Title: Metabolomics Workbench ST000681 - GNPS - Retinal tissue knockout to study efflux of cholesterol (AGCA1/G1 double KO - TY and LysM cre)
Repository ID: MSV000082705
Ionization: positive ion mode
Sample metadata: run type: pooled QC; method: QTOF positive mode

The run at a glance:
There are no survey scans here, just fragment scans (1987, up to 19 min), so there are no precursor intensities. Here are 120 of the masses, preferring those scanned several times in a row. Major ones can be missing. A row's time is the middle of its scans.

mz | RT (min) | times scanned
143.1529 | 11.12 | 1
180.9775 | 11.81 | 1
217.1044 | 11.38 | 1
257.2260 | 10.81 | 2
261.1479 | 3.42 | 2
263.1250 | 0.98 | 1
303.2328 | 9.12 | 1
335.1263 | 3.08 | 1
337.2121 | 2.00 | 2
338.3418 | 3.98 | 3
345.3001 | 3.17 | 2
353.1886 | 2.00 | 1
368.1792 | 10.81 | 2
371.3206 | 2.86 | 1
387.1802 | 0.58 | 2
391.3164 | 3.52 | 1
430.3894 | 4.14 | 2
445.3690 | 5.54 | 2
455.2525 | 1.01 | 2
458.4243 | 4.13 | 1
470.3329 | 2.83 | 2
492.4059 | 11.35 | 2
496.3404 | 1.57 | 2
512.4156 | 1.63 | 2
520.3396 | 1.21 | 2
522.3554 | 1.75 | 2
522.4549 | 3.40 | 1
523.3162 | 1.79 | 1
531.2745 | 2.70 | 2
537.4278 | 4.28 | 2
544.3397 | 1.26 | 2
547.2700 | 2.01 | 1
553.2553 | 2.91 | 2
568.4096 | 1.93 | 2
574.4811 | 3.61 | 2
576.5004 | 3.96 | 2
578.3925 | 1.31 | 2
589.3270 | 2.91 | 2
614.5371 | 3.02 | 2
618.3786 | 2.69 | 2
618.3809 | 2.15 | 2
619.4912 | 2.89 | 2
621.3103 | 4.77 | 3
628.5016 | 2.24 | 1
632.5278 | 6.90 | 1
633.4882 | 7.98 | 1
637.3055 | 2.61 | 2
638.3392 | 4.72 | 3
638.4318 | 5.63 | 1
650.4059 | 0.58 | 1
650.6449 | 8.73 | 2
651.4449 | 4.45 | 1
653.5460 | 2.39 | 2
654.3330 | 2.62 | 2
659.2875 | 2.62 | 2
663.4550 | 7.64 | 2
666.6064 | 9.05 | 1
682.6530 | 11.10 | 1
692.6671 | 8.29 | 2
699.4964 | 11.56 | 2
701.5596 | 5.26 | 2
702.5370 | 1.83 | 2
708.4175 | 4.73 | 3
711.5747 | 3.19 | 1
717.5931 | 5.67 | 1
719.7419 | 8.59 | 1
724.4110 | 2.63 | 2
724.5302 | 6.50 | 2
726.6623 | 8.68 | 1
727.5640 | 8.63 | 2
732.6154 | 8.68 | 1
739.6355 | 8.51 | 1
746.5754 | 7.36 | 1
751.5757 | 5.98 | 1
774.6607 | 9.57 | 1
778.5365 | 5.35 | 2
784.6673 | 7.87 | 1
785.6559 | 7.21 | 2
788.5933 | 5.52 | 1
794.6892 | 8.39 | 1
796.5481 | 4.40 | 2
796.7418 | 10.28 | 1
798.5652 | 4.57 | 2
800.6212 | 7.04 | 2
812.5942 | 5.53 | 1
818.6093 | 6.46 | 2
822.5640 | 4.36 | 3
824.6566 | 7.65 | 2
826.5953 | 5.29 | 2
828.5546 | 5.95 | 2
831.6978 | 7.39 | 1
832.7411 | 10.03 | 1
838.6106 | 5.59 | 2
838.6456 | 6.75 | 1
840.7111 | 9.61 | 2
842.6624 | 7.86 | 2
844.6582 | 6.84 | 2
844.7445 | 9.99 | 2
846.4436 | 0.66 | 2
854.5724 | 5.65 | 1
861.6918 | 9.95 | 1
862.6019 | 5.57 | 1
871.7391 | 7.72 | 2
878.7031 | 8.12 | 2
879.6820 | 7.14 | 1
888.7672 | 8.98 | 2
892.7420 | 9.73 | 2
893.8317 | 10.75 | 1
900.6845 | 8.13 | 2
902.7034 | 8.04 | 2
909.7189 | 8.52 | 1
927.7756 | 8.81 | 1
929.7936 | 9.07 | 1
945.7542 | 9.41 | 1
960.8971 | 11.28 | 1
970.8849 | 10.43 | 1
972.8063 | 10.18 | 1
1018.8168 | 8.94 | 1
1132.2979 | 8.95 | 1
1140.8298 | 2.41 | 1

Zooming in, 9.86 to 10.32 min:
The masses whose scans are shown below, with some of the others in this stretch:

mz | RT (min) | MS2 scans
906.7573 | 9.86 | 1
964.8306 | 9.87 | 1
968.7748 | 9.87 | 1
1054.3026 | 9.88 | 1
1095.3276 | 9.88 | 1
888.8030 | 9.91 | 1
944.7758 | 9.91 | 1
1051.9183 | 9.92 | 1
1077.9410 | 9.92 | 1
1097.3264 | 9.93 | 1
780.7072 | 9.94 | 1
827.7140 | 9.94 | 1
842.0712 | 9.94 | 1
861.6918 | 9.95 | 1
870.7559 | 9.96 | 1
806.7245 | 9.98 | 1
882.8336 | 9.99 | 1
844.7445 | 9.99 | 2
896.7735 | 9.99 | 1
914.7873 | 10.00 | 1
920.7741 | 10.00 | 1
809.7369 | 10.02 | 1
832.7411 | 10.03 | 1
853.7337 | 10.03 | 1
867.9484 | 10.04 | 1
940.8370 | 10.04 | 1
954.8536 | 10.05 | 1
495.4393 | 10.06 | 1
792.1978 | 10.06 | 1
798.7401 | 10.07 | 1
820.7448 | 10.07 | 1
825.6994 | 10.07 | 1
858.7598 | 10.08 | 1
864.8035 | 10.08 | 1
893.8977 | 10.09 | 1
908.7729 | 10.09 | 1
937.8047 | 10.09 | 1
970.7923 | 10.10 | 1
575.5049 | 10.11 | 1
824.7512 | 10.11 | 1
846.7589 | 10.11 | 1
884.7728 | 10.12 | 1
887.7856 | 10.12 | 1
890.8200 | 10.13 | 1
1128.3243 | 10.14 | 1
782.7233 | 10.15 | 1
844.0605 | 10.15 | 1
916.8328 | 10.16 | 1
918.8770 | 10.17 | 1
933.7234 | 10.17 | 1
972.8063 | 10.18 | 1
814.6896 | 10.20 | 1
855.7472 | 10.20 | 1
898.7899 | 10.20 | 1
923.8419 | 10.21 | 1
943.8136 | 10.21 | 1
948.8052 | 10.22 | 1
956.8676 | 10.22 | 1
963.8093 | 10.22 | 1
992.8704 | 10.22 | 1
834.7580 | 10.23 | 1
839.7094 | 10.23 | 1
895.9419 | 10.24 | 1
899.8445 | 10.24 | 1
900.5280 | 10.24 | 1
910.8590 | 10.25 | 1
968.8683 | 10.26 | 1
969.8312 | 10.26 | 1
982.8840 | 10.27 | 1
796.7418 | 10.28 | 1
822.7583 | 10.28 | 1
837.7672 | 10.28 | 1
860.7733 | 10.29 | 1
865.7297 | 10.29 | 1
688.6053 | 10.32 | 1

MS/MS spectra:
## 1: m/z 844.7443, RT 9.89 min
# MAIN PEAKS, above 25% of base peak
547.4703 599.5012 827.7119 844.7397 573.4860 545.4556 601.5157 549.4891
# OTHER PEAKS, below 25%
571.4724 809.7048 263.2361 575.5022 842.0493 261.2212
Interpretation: Level 3: TG 50:4 | C53H94O6 | [M+NH4]+. Only the total of carbons and double bonds is known.
Fragment ions: 261.2212 C18H29O+ | 263.2361 C18H31O+ | 545.4556 C35H61O4+ | 547.4703 C35H63O4+ | 549.4891 C35H65O4+ | 571.4724 C37H63O4+ | 573.4860 C37H65O4+ | 575.5022 C37H67O4+ | 599.5012 C39H67O4+ | 601.5157 C39H69O4+ | 809.7048 C53H93O5+ (H2O + NH3 lost) | 827.7119 C53H95O6+ (NH3 lost) | 844.7397 C53H98NO6+ (precursor)

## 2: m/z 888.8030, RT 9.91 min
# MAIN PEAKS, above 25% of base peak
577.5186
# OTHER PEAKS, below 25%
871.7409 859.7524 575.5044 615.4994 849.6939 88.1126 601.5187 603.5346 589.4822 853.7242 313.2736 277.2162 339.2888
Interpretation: C56H106NO6+; most likely C56H102O6 as [M+NH4]+. No structure assigned.
Fragment ions: 575.5044 C37H67O4+ | 577.5186 C37H69O4+ | 601.5187 C39H69O4+

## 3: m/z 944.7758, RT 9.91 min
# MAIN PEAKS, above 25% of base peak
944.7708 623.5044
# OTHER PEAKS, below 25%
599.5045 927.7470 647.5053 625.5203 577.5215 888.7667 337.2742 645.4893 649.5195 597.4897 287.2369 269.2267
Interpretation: triacylglycerol; TG 58:10; C61H98O6; [M+NH4]+.
Fragment ions: 269.2267 C20H29+ | 287.2369 C20H31O+ | 337.2742 C21H37O3+ | 599.5045 C39H67O4+ | 623.5044 C41H67O4+ | 625.5203 C41H69O4+ | 645.4893 C43H65O4+ | 647.5053 C43H67O4+ | 649.5195 C43H69O4+ | 927.7470 C61H99O6+ (NH3 lost) | 944.7708 C61H102NO6+ (precursor)

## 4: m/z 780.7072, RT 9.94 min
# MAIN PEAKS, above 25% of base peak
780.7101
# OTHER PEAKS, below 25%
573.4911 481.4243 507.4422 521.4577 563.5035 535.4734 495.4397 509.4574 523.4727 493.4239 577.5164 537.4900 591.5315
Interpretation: Ion formula C48H94NO6+; adduct and structure open. Likely class: Glycerolipids.
Fragment ions: 481.4243 C30H57O4+ | 493.4239 C31H57O4+ | 495.4397 C31H59O4+ | 507.4422 C32H59O4+ | 509.4574 C32H61O4+ | 521.4577 C33H61O4+ | 523.4727 C33H63O4+ | 535.4734 C34H63O4+ | 537.4900 C34H65O4+ | 563.5035 C36H67O4+ | 577.5164 C37H69O4+ | 591.5315 C38H71O4+ | 780.7101 C48H94NO6+ (precursor)

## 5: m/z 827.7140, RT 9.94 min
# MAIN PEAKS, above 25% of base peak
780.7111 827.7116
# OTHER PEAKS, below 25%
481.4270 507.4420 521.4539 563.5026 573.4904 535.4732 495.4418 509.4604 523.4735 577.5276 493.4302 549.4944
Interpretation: Appears at about the same time as scan 1, and together they fit one molecule, C53H94O6, as [M+NH4]+ there and [M+H]+ here. That would make the ion C53H95O6+.
Fragment ions: 481.4270 C30H57O4+ | 495.4418 C31H59O4+ | 507.4420 C32H59O4+ | 521.4539 C33H61O4+ | 523.4735 C33H63O4+ | 535.4732 C34H63O4+ | 563.5026 C36H67O4+ | 573.4904 C37H65O4+ | 827.7116 C53H95O6+ (precursor)

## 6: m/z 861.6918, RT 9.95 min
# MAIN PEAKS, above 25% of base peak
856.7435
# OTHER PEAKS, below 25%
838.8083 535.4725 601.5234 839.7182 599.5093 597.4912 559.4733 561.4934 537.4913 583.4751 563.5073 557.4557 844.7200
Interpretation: Best ion formula, uncertain: C54H94NaO6+. This ion alone may not settle the call. Much of the strong signal is not assigned to this ion.

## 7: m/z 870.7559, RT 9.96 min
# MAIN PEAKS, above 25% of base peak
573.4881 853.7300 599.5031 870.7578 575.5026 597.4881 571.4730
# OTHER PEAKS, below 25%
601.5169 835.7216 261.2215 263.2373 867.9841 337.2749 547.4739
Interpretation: triacylglycerol; TG 52:5; C55H96O6; [M+NH4]+. Only the total of carbons and double bonds is known.
Fragment ions: 261.2215 C18H29O+ | 263.2373 C18H31O+ | 337.2749 C21H37O3+ | 547.4739 C35H63O4+ | 571.4730 C37H63O4+ | 573.4881 C37H65O4+ | 575.5026 C37H67O4+ | 597.4881 C39H65O4+ | 599.5031 C39H67O4+ | 601.5169 C39H69O4+ | 835.7216 C55H95O5+ (H2O + NH3 lost) | 853.7300 C55H97O6+ (NH3 lost) | 870.7578 C55H100NO6+ (precursor)

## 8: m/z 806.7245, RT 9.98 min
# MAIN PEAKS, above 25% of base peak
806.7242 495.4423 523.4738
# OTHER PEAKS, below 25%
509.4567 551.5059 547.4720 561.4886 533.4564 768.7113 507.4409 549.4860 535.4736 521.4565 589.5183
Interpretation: Ion formula C50H96NO6+; adduct and structure open. Likely class: Glycerolipids.
Fragment ions: 495.4423 C31H59O4+ | 507.4409 C32H59O4+ | 509.4567 C32H61O4+ | 521.4565 C33H61O4+ | 523.4738 C33H63O4+ | 533.4564 C34H61O4+ | 535.4736 C34H63O4+ | 547.4720 C35H63O4+ | 549.4860 C35H65O4+ | 551.5059 C35H67O4+ | 561.4886 C36H65O4+ | 589.5183 C38H69O4+ | 768.7113 C47H94NO6+ (C3H2 lost) | 806.7242 C50H96NO6+ (precursor)

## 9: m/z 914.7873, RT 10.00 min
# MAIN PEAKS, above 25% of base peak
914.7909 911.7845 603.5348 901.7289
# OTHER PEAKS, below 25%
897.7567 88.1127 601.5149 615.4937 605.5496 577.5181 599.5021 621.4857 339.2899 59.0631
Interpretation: Mass differences fit NH3 to 897.7567. Small ions: 88.1127 C5H14N+.

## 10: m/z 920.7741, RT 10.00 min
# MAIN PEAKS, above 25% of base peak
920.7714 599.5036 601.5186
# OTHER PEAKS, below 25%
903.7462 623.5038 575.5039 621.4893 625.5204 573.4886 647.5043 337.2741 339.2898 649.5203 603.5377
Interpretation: Lipid: TG 56:8 (C59H98O6, [M+NH4]+). Sum composition; the individual chains are not resolved.
Fragment ions: 337.2741 C21H37O3+ | 339.2898 C21H39O3+ | 573.4886 C37H65O4+ | 575.5039 C37H67O4+ | 599.5036 C39H67O4+ | 601.5186 C39H69O4+ | 621.4893 C41H65O4+ | 623.5038 C41H67O4+ | 625.5204 C41H69O4+ | 647.5043 C43H67O4+ | 649.5203 C43H69O4+ | 903.7462 C59H99O6+ (NH3 lost) | 920.7714 C59H102NO6+ (precursor)

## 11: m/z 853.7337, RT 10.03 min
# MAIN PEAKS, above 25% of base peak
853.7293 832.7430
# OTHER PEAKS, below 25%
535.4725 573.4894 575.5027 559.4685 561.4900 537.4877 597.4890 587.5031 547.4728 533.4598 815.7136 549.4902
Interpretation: Appears at about the same time as scan 7, and together they fit one molecule, C55H96O6, as [M+NH4]+ there and [M+H]+ here. The ion is then C55H97O6+.
Fragment ions: 533.4598 C34H61O4+ | 535.4725 C34H63O4+ | 537.4877 C34H65O4+ | 547.4728 C35H63O4+ | 549.4902 C35H65O4+ | 559.4685 C36H63O4+ | 561.4900 C36H65O4+ | 573.4894 C37H65O4+ | 575.5027 C37H67O4+ | 587.5031 C38H67O4+ | 597.4890 C39H65O4+ | 815.7136 C52H95O6+ (C3H2 lost) | 853.7293 C55H97O6+ (precursor)

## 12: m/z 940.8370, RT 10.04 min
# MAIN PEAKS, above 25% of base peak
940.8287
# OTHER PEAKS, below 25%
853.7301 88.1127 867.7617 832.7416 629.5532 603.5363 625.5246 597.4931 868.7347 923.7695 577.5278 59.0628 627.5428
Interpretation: Ion formula C60H110NO6+; adduct and structure open. Likely class: Glycerolipids.
Fragment ions: 603.5363 C39H71O4+ | 629.5532 C41H73O4+ | 832.7416 C52H98NO6+ | 853.7301 C55H97O6+ (C5H13N lost) | 868.7347 C55H98NO6+ (C5H12 lost) | 940.8287 C60H110NO6+ (precursor)

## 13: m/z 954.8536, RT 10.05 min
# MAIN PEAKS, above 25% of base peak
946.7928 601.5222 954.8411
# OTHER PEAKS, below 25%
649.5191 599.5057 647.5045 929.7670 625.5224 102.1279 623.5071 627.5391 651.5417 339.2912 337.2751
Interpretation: Best ion formula, uncertain: C61H112NO6+. This scan alone may not settle the call. Much of the strong signal is not assigned to this ion.

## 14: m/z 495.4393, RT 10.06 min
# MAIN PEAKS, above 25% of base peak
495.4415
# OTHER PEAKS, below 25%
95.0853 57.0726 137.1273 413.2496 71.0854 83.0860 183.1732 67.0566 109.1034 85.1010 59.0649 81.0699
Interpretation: Small ions: 95.0853 C7H11+, 85.1010 C6H13+, 83.0860 C6H11+, 81.0699 C6H9+, 71.0854 C5H11+.

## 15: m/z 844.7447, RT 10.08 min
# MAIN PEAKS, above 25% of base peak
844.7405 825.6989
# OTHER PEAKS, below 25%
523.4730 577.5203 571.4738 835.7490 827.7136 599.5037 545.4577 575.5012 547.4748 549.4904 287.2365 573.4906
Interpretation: triacylglycerol; TG 50:4; C53H94O6; [M+NH4]+. Only the total of carbons and double bonds is known.
Fragment ions: 287.2365 C20H31O+ | 523.4730 C33H63O4+ | 545.4577 C35H61O4+ | 547.4748 C35H63O4+ | 549.4904 C35H65O4+ | 571.4738 C37H63O4+ | 573.4906 C37H65O4+ | 575.5012 C37H67O4+ | 577.5203 C37H69O4+ | 599.5037 C39H67O4+ | 827.7136 C53H95O6+ (NH3 lost) | 844.7405 C53H98NO6+ (precursor)

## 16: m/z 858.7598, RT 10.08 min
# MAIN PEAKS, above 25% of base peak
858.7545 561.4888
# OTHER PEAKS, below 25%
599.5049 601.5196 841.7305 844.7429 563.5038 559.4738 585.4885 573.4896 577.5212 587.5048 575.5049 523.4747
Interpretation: Ion formula C54H100NO6+; adduct and structure open. Likely class: Glycerolipids.
Fragment ions: 559.4738 C36H63O4+ | 561.4888 C36H65O4+ | 563.5038 C36H67O4+ | 573.4896 C37H65O4+ | 575.5049 C37H67O4+ | 577.5212 C37H69O4+ | 585.4885 C38H65O4+ | 587.5048 C38H67O4+ | 599.5049 C39H67O4+ | 601.5196 C39H69O4+ | 841.7305 C54H97O6+ (NH3 lost) | 844.7429 C53H98NO6+ (CH2 lost) | 858.7545 C54H100NO6+ (precursor)

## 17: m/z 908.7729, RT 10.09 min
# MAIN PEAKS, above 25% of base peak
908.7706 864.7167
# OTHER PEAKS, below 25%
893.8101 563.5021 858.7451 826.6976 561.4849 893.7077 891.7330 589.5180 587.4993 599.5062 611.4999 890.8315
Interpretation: Best ion formula, uncertain: C58H102NO6+.
Fragment ions: 561.4849 C36H65O4+ | 563.5021 C36H67O4+ | 587.4993 C38H67O4+ | 589.5180 C38H69O4+ | 599.5062 C39H67O4+ | 611.4999 C40H67O4+ | 908.7706 C58H102NO6+ (precursor)

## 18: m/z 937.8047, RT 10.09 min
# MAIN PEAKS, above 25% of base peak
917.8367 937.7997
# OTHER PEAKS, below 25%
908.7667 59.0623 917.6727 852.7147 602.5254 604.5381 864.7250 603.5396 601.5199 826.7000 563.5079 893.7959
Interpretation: Best ion formula, uncertain: C59H105N2O6+. This ion alone may not settle the call.

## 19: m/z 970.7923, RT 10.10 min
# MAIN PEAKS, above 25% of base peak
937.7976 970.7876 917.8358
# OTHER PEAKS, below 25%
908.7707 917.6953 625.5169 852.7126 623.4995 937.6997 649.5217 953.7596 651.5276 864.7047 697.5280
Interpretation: Ion formula C63H104NO6+; adduct and structure open. Much of the strong signal is not assigned to this ion.

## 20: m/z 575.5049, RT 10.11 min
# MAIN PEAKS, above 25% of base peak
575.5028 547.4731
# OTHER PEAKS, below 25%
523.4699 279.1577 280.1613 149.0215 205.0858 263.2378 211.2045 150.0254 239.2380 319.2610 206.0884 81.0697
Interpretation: Mass differences fit C2H4 to 547.4731. Ranked ion formulas (unconfirmed): C37H67O4+, score 0.81. Top candidate: [M+H]+ of C37H66O4. Under C37H67O4+: fragment formulas: 547.4731 C35H63O4+, 523.4699 C33H63O4+, 279.1577 C16H23O4+.

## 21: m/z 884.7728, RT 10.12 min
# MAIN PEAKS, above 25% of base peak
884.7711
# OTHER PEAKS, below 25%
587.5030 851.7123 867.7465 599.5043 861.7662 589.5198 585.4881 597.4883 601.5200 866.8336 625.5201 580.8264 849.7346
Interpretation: triacylglycerol; TG 53:5; C56H98O6; [M+NH4]+. Only the total of carbons and double bonds is known.
Fragment ions: 585.4881 C38H65O4+ | 587.5030 C38H67O4+ | 589.5198 C38H69O4+ | 597.4883 C39H65O4+ | 599.5043 C39H67O4+ | 601.5200 C39H69O4+ | 625.5201 C41H69O4+ | 849.7346 C56H97O5+ (H2O + NH3 lost) | 867.7465 C56H99O6+ (NH3 lost) | 884.7711 C56H102NO6+ (precursor)

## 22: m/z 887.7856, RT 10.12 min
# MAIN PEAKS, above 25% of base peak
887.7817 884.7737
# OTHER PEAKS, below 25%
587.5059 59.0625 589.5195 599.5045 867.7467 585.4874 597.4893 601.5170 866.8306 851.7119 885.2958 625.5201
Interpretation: Ion formula C55H103N2O6+; adduct and structure open. This ion alone may not settle the call.

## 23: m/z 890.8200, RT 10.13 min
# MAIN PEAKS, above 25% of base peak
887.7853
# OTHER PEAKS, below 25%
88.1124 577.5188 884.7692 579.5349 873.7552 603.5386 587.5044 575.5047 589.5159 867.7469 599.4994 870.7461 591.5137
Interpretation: Ion formula C56H108NO6+; adduct and structure open.

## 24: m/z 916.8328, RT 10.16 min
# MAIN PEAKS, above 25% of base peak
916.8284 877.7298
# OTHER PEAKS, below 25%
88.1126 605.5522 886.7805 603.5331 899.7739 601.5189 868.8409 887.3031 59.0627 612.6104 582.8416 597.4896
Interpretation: Best ion formula, uncertain: C58H110NO6+.
Fragment ions: 601.5189 C39H69O4+ | 603.5331 C39H71O4+ | 605.5522 C39H73O4+ | 886.7805 C56H104NO6+ (C2H6 lost) | 916.8284 C58H110NO6+ (precursor)

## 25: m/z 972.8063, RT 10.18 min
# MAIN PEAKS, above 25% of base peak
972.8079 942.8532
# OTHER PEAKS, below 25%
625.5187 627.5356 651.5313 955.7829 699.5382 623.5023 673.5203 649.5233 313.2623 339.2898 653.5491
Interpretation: Ion formula C63H106NO6+; adduct and structure open.

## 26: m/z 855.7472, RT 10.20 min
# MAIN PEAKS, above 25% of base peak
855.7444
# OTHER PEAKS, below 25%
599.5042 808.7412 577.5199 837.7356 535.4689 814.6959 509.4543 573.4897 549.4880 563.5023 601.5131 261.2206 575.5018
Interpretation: Best ion formula, uncertain: C55H99O6+.
Fragment ions: 261.2206 C18H29O+ | 509.4543 C32H61O4+ | 535.4689 C34H63O4+ | 549.4880 C35H65O4+ | 563.5023 C36H67O4+ | 573.4897 C37H65O4+ | 575.5018 C37H67O4+ | 577.5199 C37H69O4+ | 599.5042 C39H67O4+ | 601.5131 C39H69O4+ | 837.7356 C55H97O5+ (H2O lost) | 855.7444 C55H99O6+ (precursor)

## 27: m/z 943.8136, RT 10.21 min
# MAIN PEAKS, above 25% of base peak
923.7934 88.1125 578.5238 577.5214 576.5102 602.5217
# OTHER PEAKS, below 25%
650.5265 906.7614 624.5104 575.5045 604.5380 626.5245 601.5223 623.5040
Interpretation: Best ion formula, uncertain: C63H107O5+.
Fragment ions: 575.5045 C37H67O4+ | 577.5214 C37H69O4+ | 601.5223 C39H69O4+ | 623.5040 C41H67O4+

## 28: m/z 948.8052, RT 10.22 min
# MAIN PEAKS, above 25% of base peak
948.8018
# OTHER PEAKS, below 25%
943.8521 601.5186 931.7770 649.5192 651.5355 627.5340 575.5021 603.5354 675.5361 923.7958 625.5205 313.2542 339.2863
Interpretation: Lipid: TG 58:8 (C61H102O6, [M+NH4]+). Sum composition; the individual chains are not resolved.
Fragment ions: 313.2542 C22H33O+ | 339.2863 C21H39O3+ | 575.5021 C37H67O4+ | 601.5186 C39H69O4+ | 603.5354 C39H71O4+ | 625.5205 C41H69O4+ | 627.5340 C41H71O4+ | 649.5192 C43H69O4+ | 651.5355 C43H71O4+ | 675.5361 C45H71O4+ | 931.7770 C61H103O6+ (NH3 lost) | 948.8018 C61H106NO6+ (precursor)

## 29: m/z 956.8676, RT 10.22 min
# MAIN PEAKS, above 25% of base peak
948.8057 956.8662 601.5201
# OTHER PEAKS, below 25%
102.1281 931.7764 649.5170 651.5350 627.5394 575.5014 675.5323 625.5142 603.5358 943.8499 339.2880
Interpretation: Ion formula C61H114NO6+; adduct and structure open. Much of the strong signal is not assigned to this ion.

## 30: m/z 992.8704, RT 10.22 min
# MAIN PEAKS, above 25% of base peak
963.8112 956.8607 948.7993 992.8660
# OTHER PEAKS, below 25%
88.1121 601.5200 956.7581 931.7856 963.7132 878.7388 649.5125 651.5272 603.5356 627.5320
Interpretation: Best ion formula, uncertain: C64H114NO6+.

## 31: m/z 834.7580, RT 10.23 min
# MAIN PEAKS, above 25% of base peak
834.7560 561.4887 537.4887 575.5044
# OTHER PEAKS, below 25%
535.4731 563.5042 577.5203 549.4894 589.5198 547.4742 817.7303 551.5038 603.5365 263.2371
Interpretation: Lipid: TG 49:2 (C52H96O6, [M+NH4]+). Only the total of carbons and double bonds is known.
Fragment ions: 535.4731 C34H63O4+ | 537.4887 C34H65O4+ | 547.4742 C35H63O4+ | 549.4894 C35H65O4+ | 551.5038 C35H67O4+ | 561.4887 C36H65O4+ | 563.5042 C36H67O4+ | 575.5044 C37H67O4+ | 577.5203 C37H69O4+ | 589.5198 C38H69O4+ | 817.7303 C52H97O6+ (NH3 lost) | 834.7560 C52H100NO6+ (precursor)

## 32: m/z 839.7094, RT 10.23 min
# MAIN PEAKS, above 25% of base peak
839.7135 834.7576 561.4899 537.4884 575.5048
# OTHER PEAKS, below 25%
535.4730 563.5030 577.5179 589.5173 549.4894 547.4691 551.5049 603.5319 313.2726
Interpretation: Appears at about the same time as scan 31, and the two masses fit one molecule, C52H96O6, as [M+NH4]+ there and [M+Na]+ here. So this ion is probably C52H96NaO6+.
Fragment ions: 549.4894 C35H65O4+ | 561.4899 C36H65O4+ | 575.5048 C37H67O4+ | 839.7135 C52H96NaO6+ (precursor)

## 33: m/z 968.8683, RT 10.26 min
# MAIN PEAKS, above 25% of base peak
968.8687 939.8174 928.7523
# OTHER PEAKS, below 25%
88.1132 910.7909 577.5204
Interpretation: Best ion formula, uncertain: C62H114NO6+. Likely class: Glycerolipids.

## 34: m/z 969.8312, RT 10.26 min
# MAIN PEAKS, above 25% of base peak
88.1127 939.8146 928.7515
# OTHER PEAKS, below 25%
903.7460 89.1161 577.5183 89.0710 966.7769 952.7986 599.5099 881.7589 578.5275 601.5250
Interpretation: Mass differences fit CH2O to 939.8146. Small ions: 89.0710 C3H9N2O+, 88.1127 C5H14N+.

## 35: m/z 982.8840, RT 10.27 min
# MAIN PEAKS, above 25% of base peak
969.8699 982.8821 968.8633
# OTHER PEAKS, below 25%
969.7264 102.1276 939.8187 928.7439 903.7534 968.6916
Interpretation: Best ion formula, uncertain: C63H116NO6+.
Fragment ions: 968.8633 C62H114NO6+ (CH2 lost) | 982.8821 C63H116NO6+ (precursor)

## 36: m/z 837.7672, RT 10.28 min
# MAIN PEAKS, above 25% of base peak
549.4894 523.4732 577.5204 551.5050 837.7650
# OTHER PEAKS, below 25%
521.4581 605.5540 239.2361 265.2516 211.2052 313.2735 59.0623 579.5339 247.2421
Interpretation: Best ion formula, uncertain: C51H101N2O6+. This ion alone may not settle the call.
Fragment ions: 239.2361 C16H31O+ | 521.4581 C33H61O4+ | 523.4732 C33H63O4+ | 549.4894 C35H65O4+ | 551.5050 C35H67O4+ | 577.5204 C37H69O4+ | 605.5540 C39H73O4+ | 837.7650 C51H101N2O6+ (precursor)

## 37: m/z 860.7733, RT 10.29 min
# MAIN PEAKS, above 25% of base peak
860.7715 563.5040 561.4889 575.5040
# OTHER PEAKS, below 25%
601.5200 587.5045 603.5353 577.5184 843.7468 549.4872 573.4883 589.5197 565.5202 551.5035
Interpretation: [M+NH4]+ of TG 51:3, C54H98O6 (rule-based lipid annotation). Only the total of carbons and double bonds is known.
Fragment ions: 549.4872 C35H65O4+ | 551.5035 C35H67O4+ | 561.4889 C36H65O4+ | 563.5040 C36H67O4+ | 565.5202 C36H69O4+ | 573.4883 C37H65O4+ | 575.5040 C37H67O4+ | 577.5184 C37H69O4+ | 587.5045 C38H67O4+ | 589.5197 C38H69O4+ | 601.5200 C39H69O4+ | 603.5353 C39H71O4+ | 843.7468 C54H99O6+ (NH3 lost) | 860.7715 C54H102NO6+ (precursor)

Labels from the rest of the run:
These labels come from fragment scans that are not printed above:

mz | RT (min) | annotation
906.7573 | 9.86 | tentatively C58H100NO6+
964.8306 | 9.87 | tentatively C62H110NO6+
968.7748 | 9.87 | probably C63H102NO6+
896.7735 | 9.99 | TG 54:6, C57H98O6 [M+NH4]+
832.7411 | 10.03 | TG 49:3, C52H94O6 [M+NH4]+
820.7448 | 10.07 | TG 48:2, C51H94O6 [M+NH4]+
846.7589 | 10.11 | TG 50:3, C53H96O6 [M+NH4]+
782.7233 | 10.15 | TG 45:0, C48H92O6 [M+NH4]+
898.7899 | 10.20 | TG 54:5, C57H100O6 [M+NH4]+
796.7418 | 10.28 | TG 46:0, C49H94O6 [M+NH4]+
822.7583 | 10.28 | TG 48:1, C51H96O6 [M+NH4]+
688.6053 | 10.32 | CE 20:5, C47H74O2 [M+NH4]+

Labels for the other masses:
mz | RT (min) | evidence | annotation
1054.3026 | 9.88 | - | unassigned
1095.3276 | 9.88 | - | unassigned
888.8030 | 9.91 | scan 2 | probably C56H102O6 [M+NH4]+
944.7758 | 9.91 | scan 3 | TG 58:10, C61H98O6 [M+NH4]+
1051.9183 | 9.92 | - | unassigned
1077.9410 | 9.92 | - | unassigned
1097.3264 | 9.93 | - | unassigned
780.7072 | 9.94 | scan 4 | C48H94NO6+
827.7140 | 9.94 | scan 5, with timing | probably [M+H]+ of the molecule that gives 844.7445 (TG 50:4)
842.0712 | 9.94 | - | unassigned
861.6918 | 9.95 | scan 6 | tentatively C54H94NaO6+ (the spectrum may be mixed)
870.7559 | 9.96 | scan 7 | TG 52:5, C55H96O6 [M+NH4]+
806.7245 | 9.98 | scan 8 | C50H96NO6+
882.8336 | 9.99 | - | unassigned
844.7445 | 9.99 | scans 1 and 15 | TG 50:4, C53H94O6 [M+NH4]+
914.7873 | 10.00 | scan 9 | unassigned
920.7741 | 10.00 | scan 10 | TG 56:8, C59H98O6 [M+NH4]+
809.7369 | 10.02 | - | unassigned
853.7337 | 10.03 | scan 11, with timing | probably [M+H]+ of the molecule that gives 870.7559 (TG 52:5)
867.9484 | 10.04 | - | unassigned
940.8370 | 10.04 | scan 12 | C60H110NO6+
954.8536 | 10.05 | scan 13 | tentatively C61H112NO6+ (the spectrum may be mixed)
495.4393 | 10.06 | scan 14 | unassigned
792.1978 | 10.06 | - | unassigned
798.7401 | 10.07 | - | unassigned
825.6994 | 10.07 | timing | probably [M+Na]+ of the molecule that gives 820.7448 (TG 48:2)
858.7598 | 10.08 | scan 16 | C54H100NO6+
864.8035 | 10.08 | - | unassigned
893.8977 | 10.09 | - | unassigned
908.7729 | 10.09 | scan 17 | tentatively C58H102NO6+
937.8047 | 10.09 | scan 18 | tentatively C59H105N2O6+
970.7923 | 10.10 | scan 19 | probably C63H104NO6+ (the spectrum may be mixed)
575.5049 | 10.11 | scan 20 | unassigned
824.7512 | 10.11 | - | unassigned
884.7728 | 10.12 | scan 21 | TG 53:5, C56H98O6 [M+NH4]+
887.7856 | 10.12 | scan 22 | probably C55H103N2O6+
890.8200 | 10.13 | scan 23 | probably C56H108NO6+
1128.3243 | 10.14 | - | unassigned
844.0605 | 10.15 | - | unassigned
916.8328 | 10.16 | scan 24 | tentatively C58H110NO6+
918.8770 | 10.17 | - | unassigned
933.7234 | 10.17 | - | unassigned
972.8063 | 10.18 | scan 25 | probably C63H106NO6+
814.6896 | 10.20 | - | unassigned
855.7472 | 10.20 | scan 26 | tentatively C55H99O6+
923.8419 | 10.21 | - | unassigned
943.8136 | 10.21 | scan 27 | tentatively C63H107O5+
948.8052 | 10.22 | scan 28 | TG 58:8, C61H102O6 [M+NH4]+
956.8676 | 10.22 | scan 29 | probably C61H114NO6+ (the spectrum may be mixed)
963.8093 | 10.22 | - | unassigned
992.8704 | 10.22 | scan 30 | tentatively C64H114NO6+
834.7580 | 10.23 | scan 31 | TG 49:2, C52H96O6 [M+NH4]+
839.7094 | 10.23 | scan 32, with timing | probably [M+Na]+ of the molecule that gives 834.7580 (TG 49:2)
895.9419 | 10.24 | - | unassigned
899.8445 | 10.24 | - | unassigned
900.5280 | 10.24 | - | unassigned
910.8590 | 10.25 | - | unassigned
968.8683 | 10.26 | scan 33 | tentatively C62H114NO6+
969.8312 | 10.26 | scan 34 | unassigned
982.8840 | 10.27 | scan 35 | tentatively C63H116NO6+
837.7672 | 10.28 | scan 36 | tentatively C51H101N2O6+
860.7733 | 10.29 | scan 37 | TG 51:3, C54H98O6 [M+NH4]+
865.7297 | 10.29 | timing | probably [M+Na]+ of the molecule that gives 860.7733 (TG 51:3)

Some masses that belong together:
- At 9.96 min, 2 masses probably come from one molecule, TG 52:5 (C55H96O6): 870.7559 [M+NH4]+ and 853.7337 [M+H]+.
- At 9.99 min, 2 masses probably come from one molecule, TG 50:4 (C53H94O6): 844.7445 [M+NH4]+ and 827.7140 [M+H]+.
- At 10.07 min, 2 masses probably come from one molecule, TG 48:2 (C51H94O6): 820.7448 [M+NH4]+ and 825.6994 [M+Na]+.
- At 10.23 min, 2 masses probably come from one molecule, TG 49:2 (C52H96O6): 834.7580 [M+NH4]+ and 839.7094 [M+Na]+.
- At 10.29 min, 2 masses probably come from one molecule, TG 51:3 (C54H98O6): 860.7733 [M+NH4]+ and 865.7297 [M+Na]+.